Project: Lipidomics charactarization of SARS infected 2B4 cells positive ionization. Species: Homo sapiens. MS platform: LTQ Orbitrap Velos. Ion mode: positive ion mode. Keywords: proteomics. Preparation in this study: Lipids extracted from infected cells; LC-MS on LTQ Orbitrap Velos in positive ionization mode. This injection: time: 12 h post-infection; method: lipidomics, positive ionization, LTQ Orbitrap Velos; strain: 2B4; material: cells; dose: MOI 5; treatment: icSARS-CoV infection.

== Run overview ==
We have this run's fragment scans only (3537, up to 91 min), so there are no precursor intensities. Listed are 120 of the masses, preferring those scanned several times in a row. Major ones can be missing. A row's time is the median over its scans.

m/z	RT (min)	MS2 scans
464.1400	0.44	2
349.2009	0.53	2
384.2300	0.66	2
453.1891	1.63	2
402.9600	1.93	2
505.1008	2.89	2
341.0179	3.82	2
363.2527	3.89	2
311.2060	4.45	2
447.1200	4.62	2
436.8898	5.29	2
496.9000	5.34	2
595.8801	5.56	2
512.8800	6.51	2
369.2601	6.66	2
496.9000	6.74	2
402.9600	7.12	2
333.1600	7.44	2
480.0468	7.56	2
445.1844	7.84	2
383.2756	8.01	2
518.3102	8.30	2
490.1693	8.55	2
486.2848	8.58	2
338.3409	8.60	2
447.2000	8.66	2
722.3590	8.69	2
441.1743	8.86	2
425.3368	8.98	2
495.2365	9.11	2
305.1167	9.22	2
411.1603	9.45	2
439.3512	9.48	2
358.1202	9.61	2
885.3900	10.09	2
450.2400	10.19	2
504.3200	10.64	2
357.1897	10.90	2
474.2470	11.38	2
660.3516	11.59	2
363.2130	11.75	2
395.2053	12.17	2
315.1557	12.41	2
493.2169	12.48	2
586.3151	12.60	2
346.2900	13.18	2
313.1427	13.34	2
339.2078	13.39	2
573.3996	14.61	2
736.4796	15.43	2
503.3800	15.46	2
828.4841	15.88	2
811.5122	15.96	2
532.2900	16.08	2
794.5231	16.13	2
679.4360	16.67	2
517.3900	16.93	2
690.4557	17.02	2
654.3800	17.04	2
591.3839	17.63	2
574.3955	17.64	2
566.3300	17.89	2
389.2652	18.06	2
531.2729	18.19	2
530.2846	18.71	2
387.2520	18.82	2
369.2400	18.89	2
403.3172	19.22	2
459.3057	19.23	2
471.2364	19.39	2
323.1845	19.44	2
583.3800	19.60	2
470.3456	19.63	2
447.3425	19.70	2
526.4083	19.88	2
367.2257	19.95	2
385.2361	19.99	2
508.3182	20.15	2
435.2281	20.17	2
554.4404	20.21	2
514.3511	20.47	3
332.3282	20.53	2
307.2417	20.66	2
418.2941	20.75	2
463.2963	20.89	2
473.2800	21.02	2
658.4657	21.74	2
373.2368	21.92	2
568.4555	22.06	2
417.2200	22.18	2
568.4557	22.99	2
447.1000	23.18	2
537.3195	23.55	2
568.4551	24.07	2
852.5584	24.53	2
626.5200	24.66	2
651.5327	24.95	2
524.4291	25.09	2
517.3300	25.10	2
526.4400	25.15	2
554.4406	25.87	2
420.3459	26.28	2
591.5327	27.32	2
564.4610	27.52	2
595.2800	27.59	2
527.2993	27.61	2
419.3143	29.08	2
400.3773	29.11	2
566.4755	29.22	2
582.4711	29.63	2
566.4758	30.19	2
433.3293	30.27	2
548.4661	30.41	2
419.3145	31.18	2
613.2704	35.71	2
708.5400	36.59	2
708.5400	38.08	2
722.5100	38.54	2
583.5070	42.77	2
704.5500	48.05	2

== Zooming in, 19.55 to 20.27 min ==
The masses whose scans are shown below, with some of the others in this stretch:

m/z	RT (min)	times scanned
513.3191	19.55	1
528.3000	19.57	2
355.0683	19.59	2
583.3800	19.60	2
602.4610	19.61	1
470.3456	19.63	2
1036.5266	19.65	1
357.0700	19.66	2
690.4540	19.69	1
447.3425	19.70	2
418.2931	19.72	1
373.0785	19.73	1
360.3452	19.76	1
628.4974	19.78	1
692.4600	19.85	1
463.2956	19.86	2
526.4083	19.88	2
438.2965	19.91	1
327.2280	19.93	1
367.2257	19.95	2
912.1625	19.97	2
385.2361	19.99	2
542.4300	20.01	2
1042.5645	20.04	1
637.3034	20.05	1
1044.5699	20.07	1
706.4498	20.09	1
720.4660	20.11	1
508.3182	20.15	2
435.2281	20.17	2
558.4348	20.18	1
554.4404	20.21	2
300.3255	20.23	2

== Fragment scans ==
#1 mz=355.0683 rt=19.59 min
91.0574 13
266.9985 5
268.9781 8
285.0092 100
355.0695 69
Reads as siloxane background ion. (p = 0.95)

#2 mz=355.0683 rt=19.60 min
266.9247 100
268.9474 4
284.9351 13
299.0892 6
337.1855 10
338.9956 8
Reads as siloxane background ion. A better scan would help confirm this. (p = 0.93)

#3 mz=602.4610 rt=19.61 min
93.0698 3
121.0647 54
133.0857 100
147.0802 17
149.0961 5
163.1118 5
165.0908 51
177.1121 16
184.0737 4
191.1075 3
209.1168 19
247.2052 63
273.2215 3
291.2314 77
Likely formula C33H60O8 ([M+NH4]+, ion C33H64NO8+). (p = 0.94). Class: Phenol ethers.
Annotated peaks: 291.2314 C19H31O2+; 247.2052 C17H27O+; 209.1168 C12H17O3+; 165.0908 C10H13O2+; 163.1118 C11H15O+; 149.0961 C10H13O+; 147.0802 C10H11O+; 121.0647 C8H9O+

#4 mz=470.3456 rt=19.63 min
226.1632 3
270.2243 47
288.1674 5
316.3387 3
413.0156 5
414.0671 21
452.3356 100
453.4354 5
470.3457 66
Mass differences fit H2O to 452.3356. Formula candidates: C30H48NOS+, score 0.11. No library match.

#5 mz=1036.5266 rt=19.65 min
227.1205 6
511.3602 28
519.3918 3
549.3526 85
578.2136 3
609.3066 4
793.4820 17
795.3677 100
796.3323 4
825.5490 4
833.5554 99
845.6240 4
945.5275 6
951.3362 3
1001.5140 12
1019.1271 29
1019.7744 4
Best ion formula, uncertain: C49H82NO22+.

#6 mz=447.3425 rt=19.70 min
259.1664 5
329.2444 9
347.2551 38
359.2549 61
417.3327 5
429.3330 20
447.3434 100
Best ion formula, uncertain: C26H48NaO4+. A better scan would help confirm this. (p = 0.67).
Annotated peaks: 447.3434 C26H48NaO4+ (precursor); 429.3330 C26H46NaO3+; 417.3327 C25H46NaO3+; 359.2549 C21H36NaO3+; 347.2551 C20H36NaO3+; 329.2444 C20H34NaO2+; 259.1664 C15H24NaO2+

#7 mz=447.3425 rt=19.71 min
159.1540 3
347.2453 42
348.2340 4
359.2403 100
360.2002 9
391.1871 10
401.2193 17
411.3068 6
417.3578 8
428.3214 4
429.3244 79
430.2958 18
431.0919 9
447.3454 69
Best ion formula, uncertain: C26H48NaO4+. A better scan would help confirm this. Much of the strong signal is not assigned to this ion.

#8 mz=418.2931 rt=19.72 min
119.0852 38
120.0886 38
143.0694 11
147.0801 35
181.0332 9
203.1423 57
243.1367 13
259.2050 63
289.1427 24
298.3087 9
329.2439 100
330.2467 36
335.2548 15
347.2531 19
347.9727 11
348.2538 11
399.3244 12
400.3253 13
Best ion formula, uncertain: C25H40NO4+. A better scan would help confirm this. (p = 0.79).
Possible structures for C25H36O4 [M+NH4]+ (probability): Lenabasum, CCCCCCC(C)(C)c1cc(O)c2c(c1)OC(C)(C)C1CC=C(C(=O)O)CC21: 0.24; something else: 0.76
Annotated peaks: 348.2538 C21H34NO3+; 289.1427 C17H21O4+; 259.2050 C18H27O+; 243.1367 C16H19O2+; 203.1423 C14H19O+; 147.0801 C10H11O+; 143.0694 C7H11O3+; 119.0852 C9H11+

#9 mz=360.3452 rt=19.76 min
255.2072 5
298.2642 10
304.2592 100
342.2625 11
Best ion formula, uncertain: C21H46NO3+. A better scan would help confirm this. Much of the strong signal is not assigned to this ion.

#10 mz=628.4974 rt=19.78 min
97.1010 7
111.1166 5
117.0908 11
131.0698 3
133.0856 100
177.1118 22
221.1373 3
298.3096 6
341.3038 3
Likely formula C32H66O10 ([M+NH4]+, ion C32H70NO10+). (p = 0.97). Class: Organooxygen compounds.
Possible structures for C32H66O10 [M+NH4]+ (probability): CCCCCCCCCCCCCCOCCOCCOCCOCCOCCOCCOCCOCCOCCO: 0.50; something else: 0.50
Annotated peaks: 298.3096 C19H40NO+; 177.1118 C8H17O4+; 133.0856 C6H13O3+; 117.0908 C6H13O2+; 111.1166 C8H15+; 97.1010 C7H13+

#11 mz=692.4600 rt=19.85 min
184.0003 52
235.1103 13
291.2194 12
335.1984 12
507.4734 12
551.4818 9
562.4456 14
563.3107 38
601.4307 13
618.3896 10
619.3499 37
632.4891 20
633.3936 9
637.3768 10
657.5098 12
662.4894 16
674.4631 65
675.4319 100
Best ion formula, uncertain: C41H62N3O6+. A better scan would help confirm this. (p = 0.78).
Annotated peaks: 675.4319 C41H59N2O6+; 618.3896 C37H52N3O5+; 601.4307 C36H59NO6+•; 563.3107 C33H43N2O6+; 291.2194 C18H29NO2+•; 184.0003 C7H4O6+•

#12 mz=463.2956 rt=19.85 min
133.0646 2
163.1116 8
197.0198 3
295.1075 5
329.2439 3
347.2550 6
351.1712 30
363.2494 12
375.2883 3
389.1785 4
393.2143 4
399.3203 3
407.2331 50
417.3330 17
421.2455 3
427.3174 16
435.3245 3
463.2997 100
Mass differences fit HCl to 427.3174, C4H8 to 407.2331. Formula: undetermined. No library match.

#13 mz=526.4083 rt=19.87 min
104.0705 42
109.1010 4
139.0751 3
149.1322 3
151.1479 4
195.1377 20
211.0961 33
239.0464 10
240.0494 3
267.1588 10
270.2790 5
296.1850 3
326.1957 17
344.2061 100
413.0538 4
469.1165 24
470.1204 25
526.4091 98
Formula candidates: C30H56NO6+, score 0.80. If right, neutral C30H55NO6, [M+H]+. Assuming C30H56NO6+: assigned product ions: 344.2061 C17H30NO6+, 326.1957 C17H28NO5+, 270.2790 C17H36NO+, 267.1588 C15H23O4+, 211.0961 C11H15O4+, 195.1377 C12H19O2+, 104.0705 C4H10NO2+. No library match.

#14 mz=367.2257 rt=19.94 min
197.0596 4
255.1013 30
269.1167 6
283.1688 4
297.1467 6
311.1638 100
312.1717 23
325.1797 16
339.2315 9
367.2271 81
Best ion formula, uncertain: C24H31O3+. Another ion of the same compound would help confirm this. (p = 0.89).
Annotated peaks: 367.2271 C24H31O3+ (precursor); 339.2315 C23H31O2+; 325.1797 C21H25O3+; 312.1717 C20H24O3+•; 311.1638 C20H23O3+; 297.1467 C19H21O3+; 269.1167 C17H17O3+; 255.1013 C16H15O3+; 197.0596 C13H9O2+

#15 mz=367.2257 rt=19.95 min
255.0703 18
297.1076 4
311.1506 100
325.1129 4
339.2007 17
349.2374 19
Best ion formula, uncertain: C24H31O3+. Another ion of the same compound would help confirm this. Much of the strong signal is not assigned to this ion.

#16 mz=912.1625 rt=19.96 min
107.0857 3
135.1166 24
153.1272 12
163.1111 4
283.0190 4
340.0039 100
Tentatively 3-Hydroxy-3-methylglutaryl-CoA, CC(O)(CC(=O)O)CC(=O)SCCNC(=O)CCNC(=O)C(O)C(C)(C)COP(=O)(O)OP(=O)(O)OCC1OC(n2cnc3c(N)ncnc32)C(O)C1OP(=O)(O)O or a related isomer (C27H44N7O20P3S, [M+H]+). (p = 0.54).
Possible structures for C27H44N7O20P3S [M+H]+ (probability): 3-Hydroxy-3-methylglutaryl-CoA, CC(O)(CC(=O)O)CC(=O)SCCNC(=O)CCNC(=O)C(O)C(C)(C)COP(=O)(O)OP(=O)(O)OCC1OC(n2cnc3c(N)ncnc32)C(O)C1OP(=O)(O)O: 0.38; something else: 0.62
Annotated peaks: 135.1166 C10H15+

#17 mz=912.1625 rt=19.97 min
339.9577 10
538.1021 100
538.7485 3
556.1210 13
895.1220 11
Tentatively 3-Hydroxy-3-methylglutaryl-CoA, CC(O)(CC(=O)O)CC(=O)SCCNC(=O)CCNC(=O)C(O)C(C)(C)COP(=O)(O)OP(=O)(O)OCC1OC(n2cnc3c(N)ncnc32)C(O)C1OP(=O)(O)O (C27H44N7O20P3S, [M+H]+). (p = 0.55).
Possible structures for C27H44N7O20P3S [M+H]+ (probability): 3-Hydroxy-3-methylglutaryl-CoA, CC(O)(CC(=O)O)CC(=O)SCCNC(=O)CCNC(=O)C(O)C(C)(C)COP(=O)(O)OP(=O)(O)OCC1OC(n2cnc3c(N)ncnc32)C(O)C1OP(=O)(O)O: 0.55; something else: 0.45

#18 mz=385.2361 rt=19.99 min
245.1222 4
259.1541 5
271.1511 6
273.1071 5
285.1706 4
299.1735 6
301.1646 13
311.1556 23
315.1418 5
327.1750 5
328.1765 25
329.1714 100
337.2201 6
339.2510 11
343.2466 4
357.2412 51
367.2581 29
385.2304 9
Composition C24H33O4+; not identified further. A better scan would help confirm this. Much of the strong signal is not assigned to this ion.

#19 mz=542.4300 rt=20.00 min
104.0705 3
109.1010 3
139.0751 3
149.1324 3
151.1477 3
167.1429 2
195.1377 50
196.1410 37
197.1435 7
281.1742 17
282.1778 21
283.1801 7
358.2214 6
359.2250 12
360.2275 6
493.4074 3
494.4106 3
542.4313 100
By mass alone: 151.1477 C11H19+, 149.1324 C11H17+, 109.1010 C8H13+, 104.0705 C4H10NO2+. Formula: undetermined. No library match.

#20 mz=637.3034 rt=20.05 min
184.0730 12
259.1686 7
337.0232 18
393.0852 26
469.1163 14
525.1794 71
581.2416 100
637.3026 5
Tentatively CC(C)(C)c1ccc(OP2(=O)OCC3(CO2)COP(=O)(Oc2ccc(C(C)(C)C)cc2C(C)(C)C)OC3)c(C(C)(C)C)c1 (C33H50O8P2, [M+H]+). A better scan would help confirm this. (p = 0.60).
Possible structures for C33H50O8P2 [M+H]+ (probability): CC(C)(C)c1ccc(OP2(=O)OCC3(CO2)COP(=O)(Oc2ccc(C(C)(C)C)cc2C(C)(C)C)OC3)c(C(C)(C)C)c1: 0.60; something else: 0.40
Annotated peaks: 637.3026 C33H51O8P2+ (precursor); 581.2416 C29H43O8P2+; 525.1794 C25H35O8P2+; 469.1163 C21H27O8P2+; 393.0852 C15H23O8P2+; 259.1686 C17H23O2+

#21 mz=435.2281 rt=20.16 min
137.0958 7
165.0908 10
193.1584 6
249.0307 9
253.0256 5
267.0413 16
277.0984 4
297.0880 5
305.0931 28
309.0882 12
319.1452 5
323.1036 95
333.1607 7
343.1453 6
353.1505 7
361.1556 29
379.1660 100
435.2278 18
Mass differences fit C4H8 to 379.1660. Formula candidates: C26H31N2O4+, score 0.51; C24H36O5P+, score 0.32. If right, neutral C26H30N2O4, [M+H]+. Assuming C26H31N2O4+: assigned product ions: 379.1660 C22H23N2O4+, 361.1556 C22H21N2O3+, 353.1505 C20H21N2O4+, 333.1607 C21H21N2O2+, 323.1036 C18H15N2O4+, 319.1452 C20H19N2O2+, 309.0882 C17H13N2O4+, 305.0931 C18H13N2O3+, 297.0880 C16H13N2O4+, 193.1584 C13H21O+, 165.0908 C10H13O2+, 137.0958 C9H13O+. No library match.

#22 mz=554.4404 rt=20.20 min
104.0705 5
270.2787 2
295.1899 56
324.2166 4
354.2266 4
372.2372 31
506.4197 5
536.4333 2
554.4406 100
Best ion formula, uncertain: C32H60NO6+. A better scan would help confirm this. (p = 0.79).
Annotated peaks: 554.4406 C32H60NO6+ (precursor); 506.4197 C31H56NO4+; 372.2372 C19H34NO6+; 354.2266 C19H32NO5+; 324.2166 C18H30NO4+; 295.1899 C17H27O4+; 104.0705 C4H10NO2+

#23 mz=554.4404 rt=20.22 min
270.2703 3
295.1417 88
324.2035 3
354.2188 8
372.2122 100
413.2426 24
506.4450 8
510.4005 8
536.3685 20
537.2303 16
Best ion formula, uncertain: C32H60NO6+. A better scan would help confirm this.

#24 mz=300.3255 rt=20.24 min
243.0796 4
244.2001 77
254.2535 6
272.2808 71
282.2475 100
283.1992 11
Composition C19H42NO+; not identified further. A better scan would help confirm this. Much of the strong signal is not assigned to this ion.

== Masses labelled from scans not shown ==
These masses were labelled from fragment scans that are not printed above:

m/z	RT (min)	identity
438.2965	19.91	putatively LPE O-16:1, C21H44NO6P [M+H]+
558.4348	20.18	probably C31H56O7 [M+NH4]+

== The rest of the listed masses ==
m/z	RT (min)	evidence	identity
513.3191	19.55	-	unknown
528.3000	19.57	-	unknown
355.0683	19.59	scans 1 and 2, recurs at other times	probably a siloxane background ion (perhaps background, or a peak's tail)
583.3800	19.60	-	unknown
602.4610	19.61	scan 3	probably C33H60O8 [M+NH4]+
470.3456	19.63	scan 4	unknown
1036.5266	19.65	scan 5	tentatively C49H82NO22+
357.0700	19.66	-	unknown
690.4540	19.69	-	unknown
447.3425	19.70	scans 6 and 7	tentatively C26H48NaO4+
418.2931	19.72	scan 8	tentatively C25H40NO4+
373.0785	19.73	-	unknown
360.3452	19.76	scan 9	tentatively C21H46NO3+ (the spectrum may be mixed)
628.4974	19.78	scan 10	probably C32H66O10 [M+NH4]+
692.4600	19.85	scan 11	tentatively C41H62N3O6+
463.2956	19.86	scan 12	unknown
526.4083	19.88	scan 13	unknown
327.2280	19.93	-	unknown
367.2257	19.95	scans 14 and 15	tentatively C24H31O3+
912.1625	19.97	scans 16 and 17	tentatively 3-Hydroxy-3-methylglutaryl-CoA or an isomer, C27H44N7O20P3S [M+H]+
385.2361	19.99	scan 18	probably C24H33O4+ (the spectrum may be mixed)
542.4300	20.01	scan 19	unknown
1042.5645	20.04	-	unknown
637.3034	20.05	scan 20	tentatively CC(C)(C)c1ccc(OP2(=O)OCC3(CO2)COP(=O)(Oc2ccc(C(C)(C)C)cc2C(C)(C)C)OC3)c(C(C)(C)C)c1, C33H50O8P2 [M+H]+, usually a lab contaminant
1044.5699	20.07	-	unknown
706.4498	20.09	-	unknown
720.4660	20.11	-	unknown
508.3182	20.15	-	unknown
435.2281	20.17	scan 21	unknown
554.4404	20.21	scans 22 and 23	tentatively C32H60NO6+
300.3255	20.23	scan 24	probably C19H42NO+ (the spectrum may be mixed)